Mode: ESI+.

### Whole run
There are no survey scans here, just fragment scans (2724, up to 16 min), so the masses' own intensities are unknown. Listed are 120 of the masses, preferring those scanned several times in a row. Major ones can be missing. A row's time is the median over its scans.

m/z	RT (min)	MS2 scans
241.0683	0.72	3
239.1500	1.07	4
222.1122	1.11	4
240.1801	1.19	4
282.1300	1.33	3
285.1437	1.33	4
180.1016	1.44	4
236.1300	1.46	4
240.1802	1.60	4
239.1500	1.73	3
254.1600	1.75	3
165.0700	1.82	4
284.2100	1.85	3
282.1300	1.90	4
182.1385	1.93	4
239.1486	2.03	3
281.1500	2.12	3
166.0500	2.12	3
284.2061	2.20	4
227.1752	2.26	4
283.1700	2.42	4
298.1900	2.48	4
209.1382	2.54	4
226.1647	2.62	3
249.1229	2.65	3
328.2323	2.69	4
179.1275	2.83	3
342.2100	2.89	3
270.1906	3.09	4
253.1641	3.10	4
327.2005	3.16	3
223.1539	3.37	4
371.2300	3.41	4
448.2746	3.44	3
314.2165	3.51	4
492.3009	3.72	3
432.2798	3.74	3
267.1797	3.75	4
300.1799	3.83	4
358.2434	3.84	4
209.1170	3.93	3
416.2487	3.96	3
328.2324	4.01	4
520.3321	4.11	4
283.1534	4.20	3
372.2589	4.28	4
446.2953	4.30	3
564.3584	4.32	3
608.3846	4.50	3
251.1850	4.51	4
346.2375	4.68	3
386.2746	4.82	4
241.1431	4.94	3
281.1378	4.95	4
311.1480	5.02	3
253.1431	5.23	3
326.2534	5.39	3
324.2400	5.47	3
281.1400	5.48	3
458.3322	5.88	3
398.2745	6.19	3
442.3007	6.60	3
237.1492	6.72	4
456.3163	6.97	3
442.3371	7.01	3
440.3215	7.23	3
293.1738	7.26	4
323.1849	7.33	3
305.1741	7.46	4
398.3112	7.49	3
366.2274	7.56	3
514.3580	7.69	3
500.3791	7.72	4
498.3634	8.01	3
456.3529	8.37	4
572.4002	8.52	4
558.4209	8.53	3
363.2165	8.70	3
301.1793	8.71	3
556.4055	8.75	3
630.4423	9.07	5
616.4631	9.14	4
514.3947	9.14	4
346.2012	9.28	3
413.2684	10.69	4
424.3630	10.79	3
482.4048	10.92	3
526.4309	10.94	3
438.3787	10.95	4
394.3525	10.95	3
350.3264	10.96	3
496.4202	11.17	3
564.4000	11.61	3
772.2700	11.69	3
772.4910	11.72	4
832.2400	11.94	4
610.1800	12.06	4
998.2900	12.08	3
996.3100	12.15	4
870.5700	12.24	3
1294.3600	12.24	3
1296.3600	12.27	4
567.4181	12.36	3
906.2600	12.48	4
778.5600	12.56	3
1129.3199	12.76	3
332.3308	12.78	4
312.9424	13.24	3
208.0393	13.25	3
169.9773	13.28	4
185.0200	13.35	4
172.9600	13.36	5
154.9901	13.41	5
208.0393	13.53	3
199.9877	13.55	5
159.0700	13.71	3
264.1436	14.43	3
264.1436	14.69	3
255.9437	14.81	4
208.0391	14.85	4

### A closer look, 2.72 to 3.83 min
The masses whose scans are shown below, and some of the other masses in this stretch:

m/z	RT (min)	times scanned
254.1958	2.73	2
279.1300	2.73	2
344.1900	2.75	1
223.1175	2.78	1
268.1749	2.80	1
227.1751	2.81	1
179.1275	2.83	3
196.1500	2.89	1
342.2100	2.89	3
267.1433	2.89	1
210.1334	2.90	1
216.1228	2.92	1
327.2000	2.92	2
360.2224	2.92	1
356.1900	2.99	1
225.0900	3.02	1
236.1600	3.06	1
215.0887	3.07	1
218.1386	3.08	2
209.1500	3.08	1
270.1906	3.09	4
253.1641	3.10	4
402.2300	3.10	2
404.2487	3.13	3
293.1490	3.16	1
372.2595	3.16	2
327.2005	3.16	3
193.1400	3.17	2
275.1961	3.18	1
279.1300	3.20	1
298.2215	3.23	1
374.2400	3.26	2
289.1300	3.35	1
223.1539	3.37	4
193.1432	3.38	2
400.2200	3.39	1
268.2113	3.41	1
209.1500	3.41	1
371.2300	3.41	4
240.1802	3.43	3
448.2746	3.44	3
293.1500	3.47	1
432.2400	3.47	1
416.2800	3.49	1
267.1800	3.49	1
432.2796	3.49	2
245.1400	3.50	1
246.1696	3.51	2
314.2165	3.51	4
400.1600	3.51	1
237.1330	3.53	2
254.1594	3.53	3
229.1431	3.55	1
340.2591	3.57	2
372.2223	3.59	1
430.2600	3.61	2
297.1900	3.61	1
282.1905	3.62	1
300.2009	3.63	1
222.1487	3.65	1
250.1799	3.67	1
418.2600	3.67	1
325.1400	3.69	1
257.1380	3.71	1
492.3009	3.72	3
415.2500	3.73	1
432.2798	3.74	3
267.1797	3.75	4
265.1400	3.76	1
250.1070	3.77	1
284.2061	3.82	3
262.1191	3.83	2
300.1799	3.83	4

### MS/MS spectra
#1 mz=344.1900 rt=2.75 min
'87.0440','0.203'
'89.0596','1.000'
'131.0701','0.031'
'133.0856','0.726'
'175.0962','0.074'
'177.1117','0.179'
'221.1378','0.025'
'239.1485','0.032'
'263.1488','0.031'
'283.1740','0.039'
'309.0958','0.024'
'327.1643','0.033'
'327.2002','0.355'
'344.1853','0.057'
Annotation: Low-mass fragments fit 89.0596 C4H9O2+, 87.0440 C4H7O2+. Commonly read as 89.0596 (polyethylene glycol unit), though other structures fit. No formula scored well. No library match.

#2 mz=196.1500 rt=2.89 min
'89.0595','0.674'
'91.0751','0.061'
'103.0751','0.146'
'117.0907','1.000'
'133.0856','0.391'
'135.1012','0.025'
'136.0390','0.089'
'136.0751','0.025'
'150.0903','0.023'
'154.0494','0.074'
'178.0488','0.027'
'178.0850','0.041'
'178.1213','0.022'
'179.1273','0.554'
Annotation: No formula scored well. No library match.

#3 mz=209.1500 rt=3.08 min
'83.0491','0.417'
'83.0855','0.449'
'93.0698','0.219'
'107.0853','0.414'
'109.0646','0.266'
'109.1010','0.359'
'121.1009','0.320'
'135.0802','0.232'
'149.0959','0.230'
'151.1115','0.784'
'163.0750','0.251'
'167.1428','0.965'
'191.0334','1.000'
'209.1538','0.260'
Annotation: Low-mass fragments fit 167.1428 C11H19O+, 135.0802 C9H11O+, 83.0855 C6H11+. No formula scored well. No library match.

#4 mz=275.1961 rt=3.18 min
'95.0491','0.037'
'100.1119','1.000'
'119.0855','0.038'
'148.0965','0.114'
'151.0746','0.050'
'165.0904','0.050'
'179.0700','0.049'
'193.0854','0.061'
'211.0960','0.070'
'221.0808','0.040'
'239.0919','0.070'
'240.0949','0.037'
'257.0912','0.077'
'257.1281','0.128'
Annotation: Best ion formula, uncertain: C13H27N2O4+. Class: Carboxylic acids and derivatives.
Assigned peaks: 100.1119 = C6H14N+ | 148.0965 = C6H14NO3+ | 151.0746 = C9H11O2+ | 165.0904 = C10H13O2+

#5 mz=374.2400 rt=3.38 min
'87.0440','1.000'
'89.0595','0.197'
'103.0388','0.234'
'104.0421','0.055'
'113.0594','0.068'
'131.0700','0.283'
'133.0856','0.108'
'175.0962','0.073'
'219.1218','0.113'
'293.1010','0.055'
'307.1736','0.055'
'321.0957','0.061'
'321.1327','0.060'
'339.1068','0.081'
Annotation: Low-mass fragments fit 131.0700 C6H11O3+, 113.0594 C6H9O2+, 103.0388 C4H7O3+, 89.0595 C4H9O2+, 87.0440 C4H7O2+. Commonly read as 89.0595 (polyethylene glycol unit), though other structures fit. No formula scored well. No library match.

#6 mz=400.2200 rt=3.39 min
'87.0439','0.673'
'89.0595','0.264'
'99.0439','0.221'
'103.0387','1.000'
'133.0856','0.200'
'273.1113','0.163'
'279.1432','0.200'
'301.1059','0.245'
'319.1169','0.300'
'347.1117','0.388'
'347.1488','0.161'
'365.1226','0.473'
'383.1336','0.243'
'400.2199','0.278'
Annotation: Low-mass fragments fit 103.0387 C4H7O3+, 99.0439 C5H7O2+, 89.0595 C4H9O2+, 87.0439 C4H7O2+. Commonly read as 89.0595 (polyethylene glycol unit), though other structures fit. No formula scored well. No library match.

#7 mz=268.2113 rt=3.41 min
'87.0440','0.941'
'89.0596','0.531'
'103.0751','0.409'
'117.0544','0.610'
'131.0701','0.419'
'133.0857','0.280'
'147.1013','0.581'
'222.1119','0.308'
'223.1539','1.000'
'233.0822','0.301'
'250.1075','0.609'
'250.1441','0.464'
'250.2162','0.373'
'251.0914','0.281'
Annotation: Likely formula C12H26O5 ([M+NH4]+, ion C12H30NO5+). A better scan would help confirm this.
Assigned peaks: 87.0440 = C4H7O2+ | 89.0596 = C4H9O2+ | 103.0751 = C5H11O2+ | 117.0544 = C5H9O3+ | 131.0701 = C6H11O3+ | 147.1013 = C7H15O3+ | 223.1539 = C10H23O5+ (loss of C2H7N)

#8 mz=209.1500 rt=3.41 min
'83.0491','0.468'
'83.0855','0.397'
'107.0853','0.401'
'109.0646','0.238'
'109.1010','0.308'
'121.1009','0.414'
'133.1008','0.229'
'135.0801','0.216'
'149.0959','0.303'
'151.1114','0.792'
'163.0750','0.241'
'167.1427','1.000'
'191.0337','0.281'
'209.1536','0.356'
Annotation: Low-mass fragments fit 167.1427 C11H19O+, 151.1114 C10H15O+, 135.0801 C9H11O+, 83.0855 C6H11+. No formula scored well. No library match.

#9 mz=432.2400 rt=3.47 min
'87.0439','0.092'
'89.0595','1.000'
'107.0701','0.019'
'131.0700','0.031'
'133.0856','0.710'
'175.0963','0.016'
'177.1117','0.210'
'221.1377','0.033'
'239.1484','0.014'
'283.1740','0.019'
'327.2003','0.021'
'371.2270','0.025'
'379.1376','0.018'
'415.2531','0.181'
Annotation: Low-mass fragments fit 89.0595 C4H9O2+, 87.0439 C4H7O2+. Commonly read as 89.0595 (polyethylene glycol unit), though other structures fit. Candidate ion formulas, none certain: C21H38NO6S+ 0.10. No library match.

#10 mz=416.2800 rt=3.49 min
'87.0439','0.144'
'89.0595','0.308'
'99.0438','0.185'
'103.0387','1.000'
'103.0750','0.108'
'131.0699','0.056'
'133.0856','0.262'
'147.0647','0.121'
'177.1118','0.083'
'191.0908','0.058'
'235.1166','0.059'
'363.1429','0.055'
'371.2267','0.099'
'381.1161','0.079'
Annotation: Low-mass fragments fit 147.0647 C6H11O4+, 131.0699 C6H11O3+, 103.0750 C5H11O2+, 103.0387 C4H7O3+, 99.0438 C5H7O2+, 89.0595 C4H9O2+, 87.0439 C4H7O2+. Commonly read as 89.0595 (polyethylene glycol unit), though other structures fit. No formula scored well. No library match.

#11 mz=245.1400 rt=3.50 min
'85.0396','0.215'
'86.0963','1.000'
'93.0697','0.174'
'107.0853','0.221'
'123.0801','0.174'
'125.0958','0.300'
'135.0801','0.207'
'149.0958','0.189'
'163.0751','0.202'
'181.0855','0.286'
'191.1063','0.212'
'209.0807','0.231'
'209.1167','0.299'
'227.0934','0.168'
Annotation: Low-mass fragments fit 125.0958 C8H13O+, 123.0801 C8H11O+, 107.0853 C8H11+, 93.0697 C7H9+, 86.0963 C5H12N+, 85.0396 C3H5N2O+. Commonly read as 86.0963 (leucine or isoleucine immonium), though other structures fit. No formula scored well. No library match.

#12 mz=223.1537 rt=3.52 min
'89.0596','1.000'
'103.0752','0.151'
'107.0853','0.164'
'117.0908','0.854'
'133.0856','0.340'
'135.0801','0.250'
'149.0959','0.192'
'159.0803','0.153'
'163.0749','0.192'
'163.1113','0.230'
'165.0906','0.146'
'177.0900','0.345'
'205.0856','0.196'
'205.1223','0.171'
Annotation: Low-mass fragments fit 117.0908 C6H13O2+, 103.0752 C5H11O2+, 89.0596 C4H9O2+. Commonly read as 89.0596 (polyethylene glycol unit), though other structures fit. No formula scored well. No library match.

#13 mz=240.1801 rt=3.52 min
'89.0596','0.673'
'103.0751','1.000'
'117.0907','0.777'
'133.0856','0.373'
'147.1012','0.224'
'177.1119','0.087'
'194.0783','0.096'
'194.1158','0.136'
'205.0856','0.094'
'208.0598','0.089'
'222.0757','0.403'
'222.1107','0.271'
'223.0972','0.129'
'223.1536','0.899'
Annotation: Tentatively 3,6,9,12-Tetraoxatetradecan-1-ol, CCOCCOCCOCCOCCO (C10H22O5, [M+NH4]+). Class: Organooxygen compounds.
Assigned peaks: 89.0596 = C4H9O2+ | 103.0751 = C5H11O2+ | 117.0907 = C6H13O2+ | 147.1012 = C7H15O3+ | 177.1119 = C8H17O4+ | 223.1536 = C10H23O5+ (loss of NH3)
Candidates for C10H22O5 [M+NH4]+, with the chance of each: 3,6,9,12-Tetraoxatetradecan-1-ol, CCOCCOCCOCCOCCO (0.61) | something else (0.39)

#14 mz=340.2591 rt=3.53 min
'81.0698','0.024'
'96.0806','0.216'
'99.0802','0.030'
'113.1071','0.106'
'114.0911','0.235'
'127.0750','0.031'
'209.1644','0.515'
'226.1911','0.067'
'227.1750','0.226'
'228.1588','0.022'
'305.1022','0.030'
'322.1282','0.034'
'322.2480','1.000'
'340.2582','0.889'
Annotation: Tentatively O=C1CCCCCNC(=O)CCCCCNC(=O)CCCCCN1 (C18H33N3O3, [M+H]+). Class: Lactams.
Assigned peaks: 96.0806 = C6H10N+ | 113.1071 = C6H13N2+ | 114.0911 = C6H12NO+ | 209.1644 = C12H21N2O+ | 226.1911 = C12H24N3O+ | 227.1750 = C12H23N2O2+ | 322.2480 = C18H32N3O2+ (loss of H2O) | 340.2582 = C18H34N3O3+ (precursor)
Candidates, with the chance of each: O=C1CCCCCNC(=O)CCCCCNC(=O)CCCCCN1 as [M+H]+ (0.69) | 6-[6-(6-aminohexanoylamino)hexanoylamino]hexanoic acid, NCCCCCC(=O)NCCCCCC(=O)NCCCCCC(=O)O as [M+H-H2O]+ (0.03) | something else (0.28)

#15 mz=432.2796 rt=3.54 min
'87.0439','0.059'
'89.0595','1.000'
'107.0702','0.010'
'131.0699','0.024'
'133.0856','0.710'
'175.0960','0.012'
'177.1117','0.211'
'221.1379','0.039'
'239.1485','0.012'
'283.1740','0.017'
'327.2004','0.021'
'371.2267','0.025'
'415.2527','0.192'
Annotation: [M+NH4]+ of C18H38O10, probably Nonaethylene glycol, OCCOCCOCCOCCOCCOCCOCCOCCOCCO. Class: Organooxygen compounds.
Assigned peaks: 87.0439 = C4H7O2+ | 89.0595 = C4H9O2+ | 177.1117 = C8H17O4+ | 415.2527 = C18H39O10+ (loss of NH3)
Candidates for C18H38O10 [M+NH4]+, with the chance of each: Nonaethylene glycol, OCCOCCOCCOCCOCCOCCOCCOCCOCCO (0.88) | something else (0.12)

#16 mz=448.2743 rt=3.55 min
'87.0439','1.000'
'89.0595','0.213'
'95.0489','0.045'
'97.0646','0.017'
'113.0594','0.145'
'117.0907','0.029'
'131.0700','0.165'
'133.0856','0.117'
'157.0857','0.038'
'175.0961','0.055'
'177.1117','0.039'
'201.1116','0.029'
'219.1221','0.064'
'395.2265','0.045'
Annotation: Best ion formula, uncertain: C18H42NO11+.
Assigned peaks: 87.0439 = C4H7O2+ | 89.0595 = C4H9O2+ | 95.0489 = C6H7O+ | 113.0594 = C6H9O2+ | 131.0700 = C6H11O3+ | 175.0961 = C8H15O4+ | 219.1221 = C10H19O5+ | 395.2265 = C18H35O9+ (loss of 2 H2O + NH3)

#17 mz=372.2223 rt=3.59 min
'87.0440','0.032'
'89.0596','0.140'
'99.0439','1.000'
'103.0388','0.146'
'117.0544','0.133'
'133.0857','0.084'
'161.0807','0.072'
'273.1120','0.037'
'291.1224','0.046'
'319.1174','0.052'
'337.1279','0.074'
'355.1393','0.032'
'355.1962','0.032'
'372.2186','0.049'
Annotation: Likely formula C15H30O9 ([M+NH4]+, ion C15H34NO9+). Class: Carboxylic acids and derivatives.
Assigned peaks: 89.0596 = C4H9O2+ | 99.0439 = C5H7O2+ | 103.0388 = C4H7O3+ | 117.0544 = C5H9O3+ | 161.0807 = C7H13O4+ | 372.2186 = C15H34NO9+ (precursor)

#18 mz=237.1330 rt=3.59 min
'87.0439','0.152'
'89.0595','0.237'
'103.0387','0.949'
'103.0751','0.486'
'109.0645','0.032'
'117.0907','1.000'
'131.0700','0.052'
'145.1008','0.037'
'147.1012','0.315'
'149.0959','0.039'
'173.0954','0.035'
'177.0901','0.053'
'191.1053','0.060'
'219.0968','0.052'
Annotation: Likely formula C10H20O6 ([M+H]+, ion C10H21O6+). Class: Carboxylic acids and derivatives.
Assigned peaks: 87.0439 = C4H7O2+ | 89.0595 = C4H9O2+ | 103.0387 = C4H7O3+ | 103.0751 = C5H11O2+ | 117.0907 = C6H13O2+ | 131.0700 = C6H11O3+ | 147.1012 = C7H15O3+ (loss of C3H6O3)

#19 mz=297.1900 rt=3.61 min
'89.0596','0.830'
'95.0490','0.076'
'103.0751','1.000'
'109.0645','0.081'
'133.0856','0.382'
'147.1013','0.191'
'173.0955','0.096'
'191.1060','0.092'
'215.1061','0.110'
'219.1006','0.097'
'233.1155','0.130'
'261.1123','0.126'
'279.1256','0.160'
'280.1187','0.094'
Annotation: Likely formula C13H28O7 ([M+H]+, ion C13H29O7+).
Assigned peaks: 89.0596 = C4H9O2+ | 95.0490 = C6H7O+ | 103.0751 = C5H11O2+ | 109.0645 = C7H9O+ | 147.1013 = C7H15O3+
Candidates for C13H28O7 [M+H]+, with the chance of each: hexaethylene glycol monomethyl ether, COCCOCCOCCOCCOCCOCCO (0.46) | something else (0.54)

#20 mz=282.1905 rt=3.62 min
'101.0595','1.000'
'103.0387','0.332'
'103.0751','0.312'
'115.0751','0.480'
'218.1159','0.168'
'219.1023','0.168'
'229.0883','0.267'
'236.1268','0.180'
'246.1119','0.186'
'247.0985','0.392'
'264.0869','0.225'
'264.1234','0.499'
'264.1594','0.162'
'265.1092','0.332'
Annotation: Low-mass fragments fit 103.0751 C5H11O2+. No formula scored well. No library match.

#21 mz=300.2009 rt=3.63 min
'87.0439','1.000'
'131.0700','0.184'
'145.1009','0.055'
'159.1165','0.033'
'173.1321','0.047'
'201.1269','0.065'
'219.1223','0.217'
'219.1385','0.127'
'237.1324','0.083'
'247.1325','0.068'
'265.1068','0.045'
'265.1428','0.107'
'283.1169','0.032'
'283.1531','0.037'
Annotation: Tentatively Hexaethylene glycol, OCCOCCOCCOCCOCCOCCO (C12H26O7, [M+NH4]+). A better scan would help confirm this.
Assigned peaks: 87.0439 = C4H7O2+ | 131.0700 = C6H11O3+ | 219.1223 = C10H19O5+ | 237.1324 = C10H21O6+
Candidates for C12H26O7 [M+NH4]+, with the chance of each: Hexaethylene glycol, OCCOCCOCCOCCOCCOCCO (0.56) | something else (0.44)

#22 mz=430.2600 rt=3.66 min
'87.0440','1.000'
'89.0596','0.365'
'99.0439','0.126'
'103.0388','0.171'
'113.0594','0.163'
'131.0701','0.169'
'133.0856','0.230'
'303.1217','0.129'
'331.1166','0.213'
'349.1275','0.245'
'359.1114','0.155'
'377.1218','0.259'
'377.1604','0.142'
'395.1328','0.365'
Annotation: Low-mass fragments fit 131.0701 C6H11O3+, 113.0594 C6H9O2+, 103.0388 C4H7O3+, 99.0439 C5H7O2+, 89.0596 C4H9O2+, 87.0440 C4H7O2+. Commonly read as 89.0596 (polyethylene glycol unit), though other structures fit. No formula scored well. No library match.

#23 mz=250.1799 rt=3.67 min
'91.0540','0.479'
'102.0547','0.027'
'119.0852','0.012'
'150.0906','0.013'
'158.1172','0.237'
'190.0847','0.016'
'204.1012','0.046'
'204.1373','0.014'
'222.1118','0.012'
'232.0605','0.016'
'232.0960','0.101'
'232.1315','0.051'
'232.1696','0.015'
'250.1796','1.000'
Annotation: Candidate ion formulas, none certain: C15H24NO2+ 0.92. The first would be C15H23NO2 as [M+H]+. Under C15H24NO2+: fragment formulas: 158.1172 C8H16NO2+, 102.0547 C4H8NO2+, 91.0540 C7H7+. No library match.

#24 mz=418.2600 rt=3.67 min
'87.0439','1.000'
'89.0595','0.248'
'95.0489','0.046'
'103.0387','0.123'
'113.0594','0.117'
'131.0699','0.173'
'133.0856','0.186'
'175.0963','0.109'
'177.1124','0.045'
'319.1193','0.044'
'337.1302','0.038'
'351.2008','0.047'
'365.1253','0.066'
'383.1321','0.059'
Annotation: Low-mass fragments fit 131.0699 C6H11O3+, 113.0594 C6H9O2+, 103.0387 C4H7O3+, 89.0595 C4H9O2+, 87.0439 C4H7O2+. Commonly read as 89.0595 (polyethylene glycol unit), though other structures fit. No formula scored well. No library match.

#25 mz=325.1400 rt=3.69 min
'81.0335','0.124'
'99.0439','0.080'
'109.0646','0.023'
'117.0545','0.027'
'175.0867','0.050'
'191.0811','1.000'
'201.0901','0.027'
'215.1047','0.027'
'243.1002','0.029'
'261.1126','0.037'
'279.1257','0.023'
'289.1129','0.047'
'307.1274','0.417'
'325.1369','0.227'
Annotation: Likely Quinoxalinedione + 2Methyl +, Cc1cc2[nH]c(=O)c(=O)n(CC(O)C(O)C(O)CO)c2cc1C or a close isomer (C15H20N2O6, [M+H]+).
Assigned peaks: 81.0335 = C5H5O+ | 99.0439 = C5H7O2+ | 175.0867 = C10H11N2O+ | 191.0811 = C10H11N2O2+ | 307.1274 = C15H19N2O5+ (loss of H2O) | 325.1369 = C15H21N2O6+ (precursor)
Candidates for C15H20N2O6 [M+H]+, with the chance of each: Quinoxalinedione + 2Methyl +, Cc1cc2[nH]c(=O)c(=O)n(CC(O)C(O)C(O)CO)c2cc1C (0.26) | something else (0.74)

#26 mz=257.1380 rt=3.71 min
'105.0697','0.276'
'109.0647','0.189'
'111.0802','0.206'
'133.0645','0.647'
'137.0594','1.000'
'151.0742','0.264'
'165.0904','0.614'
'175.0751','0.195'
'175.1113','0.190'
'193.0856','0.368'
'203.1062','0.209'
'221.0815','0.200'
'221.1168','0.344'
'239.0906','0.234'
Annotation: Likely formula C13H20O5 ([M+H]+, ion C13H21O5+).
Assigned peaks: 105.0697 = C8H9+ | 109.0647 = C7H9O+ | 111.0802 = C7H11O+ | 133.0645 = C9H9O+ | 137.0594 = C8H9O2+ | 151.0742 = C9H11O2+ | 165.0904 = C10H13O2+ (loss of C3H8O3) | 175.0751 = C11H11O2+ | 175.1113 = C12H15O+ | 193.0856 = C11H13O3+ | 203.1062 = C13H15O2+ (loss of 3 H2O) | 221.1168 = C13H17O3+ (loss of 2 H2O)

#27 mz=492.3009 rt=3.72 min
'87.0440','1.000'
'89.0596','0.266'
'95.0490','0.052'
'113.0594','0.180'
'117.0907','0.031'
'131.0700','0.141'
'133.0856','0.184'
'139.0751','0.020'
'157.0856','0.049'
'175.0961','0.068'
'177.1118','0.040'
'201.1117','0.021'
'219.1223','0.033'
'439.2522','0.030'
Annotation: Tentatively OCCOCCOCCOCCOCCOOCCOCCOCCOCCOCCO or a related isomer (C20H42O12, [M+NH4]+). Class: Organooxygen compounds.
Assigned peaks: 87.0440 = C4H7O2+ | 89.0596 = C4H9O2+ | 95.0490 = C6H7O+ | 113.0594 = C6H9O2+ | 131.0700 = C6H11O3+ | 157.0856 = C8H13O3+ | 175.0961 = C8H15O4+ | 177.1118 = C8H17O4+
Candidates for C20H42O12 [M+NH4]+, with the chance of each: OCCOCCOCCOCCOCCOOCCOCCOCCOCCOCCO (0.20) | something else (0.80)

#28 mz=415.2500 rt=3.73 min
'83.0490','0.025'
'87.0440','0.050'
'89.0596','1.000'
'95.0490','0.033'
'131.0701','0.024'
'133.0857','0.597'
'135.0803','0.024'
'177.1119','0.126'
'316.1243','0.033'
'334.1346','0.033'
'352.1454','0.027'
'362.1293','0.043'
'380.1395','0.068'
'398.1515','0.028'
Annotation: Low-mass fragments fit 89.0596 C4H9O2+, 87.0440 C4H7O2+. Commonly read as 89.0596 (polyethylene glycol unit), though other structures fit. Candidate ion formulas, none certain: C22H39O5S+ 0.22. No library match.

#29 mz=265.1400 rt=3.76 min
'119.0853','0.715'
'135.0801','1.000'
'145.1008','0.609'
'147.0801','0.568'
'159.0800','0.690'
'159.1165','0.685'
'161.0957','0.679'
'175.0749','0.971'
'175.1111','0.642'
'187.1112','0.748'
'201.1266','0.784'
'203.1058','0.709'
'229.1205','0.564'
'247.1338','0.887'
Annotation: No formula scored well. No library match.

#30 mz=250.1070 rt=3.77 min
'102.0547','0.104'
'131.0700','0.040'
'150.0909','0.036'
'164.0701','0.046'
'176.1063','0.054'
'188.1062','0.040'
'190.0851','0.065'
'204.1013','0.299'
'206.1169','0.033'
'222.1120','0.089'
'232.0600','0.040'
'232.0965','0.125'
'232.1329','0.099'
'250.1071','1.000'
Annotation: Ion formula C13H16NO4+; adduct and structure open.
Assigned peaks: 102.0547 = C4H8NO2+ | 131.0700 = C6H11O3+ | 150.0909 = C9H12NO+ | 164.0701 = C9H10NO2+ (loss of C4H6O2) | 176.1063 = C11H14NO+ (loss of C2H2O3) | 188.1062 = C12H14NO+ (loss of CH2O3) | 190.0851 = C11H12NO2+ (loss of C2H4O2) | 204.1013 = C12H14NO2+ (loss of CH2O2) | 206.1169 = C12H16NO2+ (loss of CO2) | 222.1120 = C12H16NO3+ (loss of CO) | 232.0965 = C13H14NO3+ (loss of H2O) | 250.1071 = C13H16NO4+ (precursor)

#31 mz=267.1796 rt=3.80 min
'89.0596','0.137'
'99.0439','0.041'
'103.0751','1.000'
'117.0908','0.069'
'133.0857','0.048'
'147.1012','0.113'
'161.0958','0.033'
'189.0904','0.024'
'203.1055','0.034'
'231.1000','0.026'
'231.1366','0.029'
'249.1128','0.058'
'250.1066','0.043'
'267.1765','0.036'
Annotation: Tentatively 2,5,8,11,14,17-Hexaoxaoctadecane, COCCOCCOCCOCCOCCOC or a related isomer (C12H26O6, [M+H]+). Class: Organooxygen compounds.
Assigned peaks: 89.0596 = C4H9O2+ | 99.0439 = C5H7O2+ | 103.0751 = C5H11O2+ | 117.0908 = C6H13O2+ | 147.1012 = C7H15O3+
Candidates for C12H26O6 [M+H]+, with the chance of each: 2,5,8,11,14,17-Hexaoxaoctadecane, COCCOCCOCCOCCOCCOC (0.31) | something else (0.69)

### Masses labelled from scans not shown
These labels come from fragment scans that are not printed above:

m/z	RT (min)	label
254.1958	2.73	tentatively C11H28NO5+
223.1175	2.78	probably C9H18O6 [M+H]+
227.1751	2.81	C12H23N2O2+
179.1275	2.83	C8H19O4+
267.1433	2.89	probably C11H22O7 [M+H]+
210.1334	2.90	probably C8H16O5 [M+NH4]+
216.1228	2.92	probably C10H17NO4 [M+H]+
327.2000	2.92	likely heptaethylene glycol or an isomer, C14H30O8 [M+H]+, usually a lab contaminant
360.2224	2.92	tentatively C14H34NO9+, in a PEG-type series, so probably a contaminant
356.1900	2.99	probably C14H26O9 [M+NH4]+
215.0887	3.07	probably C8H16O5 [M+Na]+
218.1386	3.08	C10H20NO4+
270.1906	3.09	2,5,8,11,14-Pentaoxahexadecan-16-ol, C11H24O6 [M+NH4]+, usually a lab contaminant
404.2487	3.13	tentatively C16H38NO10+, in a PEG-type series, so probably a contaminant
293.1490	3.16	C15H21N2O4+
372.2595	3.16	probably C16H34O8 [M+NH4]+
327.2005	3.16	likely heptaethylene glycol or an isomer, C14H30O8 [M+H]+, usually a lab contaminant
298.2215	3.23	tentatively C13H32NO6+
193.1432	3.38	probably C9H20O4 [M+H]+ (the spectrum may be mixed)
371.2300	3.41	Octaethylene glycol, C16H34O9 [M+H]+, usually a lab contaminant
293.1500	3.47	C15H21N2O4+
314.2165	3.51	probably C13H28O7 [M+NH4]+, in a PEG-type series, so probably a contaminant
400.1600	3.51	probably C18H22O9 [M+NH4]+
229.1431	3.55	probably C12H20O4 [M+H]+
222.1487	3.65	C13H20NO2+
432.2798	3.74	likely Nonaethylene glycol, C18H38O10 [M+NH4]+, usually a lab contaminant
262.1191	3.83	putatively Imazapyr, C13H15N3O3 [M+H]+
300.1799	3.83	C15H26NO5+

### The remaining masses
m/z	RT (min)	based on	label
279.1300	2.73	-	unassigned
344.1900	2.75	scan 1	unassigned
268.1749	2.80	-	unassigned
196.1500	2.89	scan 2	unassigned
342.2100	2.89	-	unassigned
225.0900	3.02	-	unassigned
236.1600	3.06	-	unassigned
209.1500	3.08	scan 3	unassigned
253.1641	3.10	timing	probably [M+H]+ of the molecule that gives 270.1906 (2,5,8,11,14-Pentaoxahexadecan-16-ol), usually a lab contaminant
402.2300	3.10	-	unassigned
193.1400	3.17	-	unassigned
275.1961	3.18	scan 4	tentatively C13H27N2O4+
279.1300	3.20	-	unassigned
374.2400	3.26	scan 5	unassigned
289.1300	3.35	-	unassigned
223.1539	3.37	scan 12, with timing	probably [M+H]+ of the molecule that gives 240.1802 (tentatively 3,6,9,12-Tetraoxatetradecan-1-ol), usually a lab contaminant
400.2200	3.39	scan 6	unassigned
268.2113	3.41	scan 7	probably C12H26O5 [M+NH4]+
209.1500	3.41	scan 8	unassigned
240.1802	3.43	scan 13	tentatively 3,6,9,12-Tetraoxatetradecan-1-ol, C10H22O5 [M+NH4]+, usually a lab contaminant
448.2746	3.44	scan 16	tentatively C18H42NO11+, in a PEG-type series, so probably a contaminant
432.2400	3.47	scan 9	unassigned
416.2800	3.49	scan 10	unassigned
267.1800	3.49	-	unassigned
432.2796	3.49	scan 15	likely Nonaethylene glycol, C18H38O10 [M+NH4]+, usually a lab contaminant
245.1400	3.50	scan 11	unassigned
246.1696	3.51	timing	probably [M+NH4]+ of the molecule that gives 229.1431 (C12H20O4)
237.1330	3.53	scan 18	probably C10H20O6 [M+H]+
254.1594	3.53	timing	probably [M+NH4]+ of the molecule that gives 237.1330 (C10H20O6)
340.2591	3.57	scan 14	tentatively O=C1CCCCCNC(=O)CCCCCNC(=O)CCCCCN1, C18H33N3O3 [M+H]+, usually a lab contaminant
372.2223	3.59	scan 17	probably C15H30O9 [M+NH4]+
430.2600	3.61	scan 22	unassigned
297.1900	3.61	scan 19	probably C13H28O7 [M+H]+
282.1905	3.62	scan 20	unassigned
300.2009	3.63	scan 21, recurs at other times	tentatively Hexaethylene glycol, C12H26O7 [M+NH4]+, usually a lab contaminant (perhaps background, or a peak's tail)
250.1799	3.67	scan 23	unassigned
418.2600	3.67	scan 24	unassigned
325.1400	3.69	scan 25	likely Quinoxalinedione + 2Methyl + or an isomer, C15H20N2O6 [M+H]+
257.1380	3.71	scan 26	probably C13H20O5 [M+H]+
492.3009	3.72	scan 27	tentatively OCCOCCOCCOCCOCCOOCCOCCOCCOCCOCCO or an isomer, C20H42O12 [M+NH4]+, usually a lab contaminant
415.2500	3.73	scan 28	unassigned
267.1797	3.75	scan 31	tentatively 2,5,8,11,14,17-Hexaoxaoctadecane or an isomer, C12H26O6 [M+H]+, usually a lab contaminant
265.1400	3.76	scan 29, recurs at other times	unassigned (perhaps background, or a peak's tail)
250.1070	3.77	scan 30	C13H16NO4+
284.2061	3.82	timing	probably [M+NH4]+ of the molecule that gives 267.1797 (tentatively 2,5,8,11,14,17-Hexaoxaoctadecane or an isomer), usually a lab contaminant

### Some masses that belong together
- At 3.09 min, 2 masses probably come from one molecule, 2,5,8,11,14-Pentaoxahexadecan-16-ol (C11H24O6), usually a lab contaminant: 270.1906 [M+NH4]+ and 253.1641 [M+H]+.
- At 3.43 min, 2 masses probably come from one molecule, tentatively 3,6,9,12-Tetraoxatetradecan-1-ol (C10H22O5), usually a lab contaminant: 240.1802 [M+NH4]+ and 223.1539 [M+H]+.
- At 3.53 min, 2 masses probably come from one molecule, C10H20O6: 237.1330 [M+H]+ and 254.1594 [M+NH4]+.
- At 3.55 min, 2 masses probably come from one molecule, C12H20O4: 229.1431 [M+H]+ and 246.1696 [M+NH4]+.
- At 3.75 min, 2 masses probably come from one molecule, tentatively 2,5,8,11,14,17-Hexaoxaoctadecane or an isomer (C12H26O6), usually a lab contaminant: 267.1797 [M+H]+ and 284.2061 [M+NH4]+.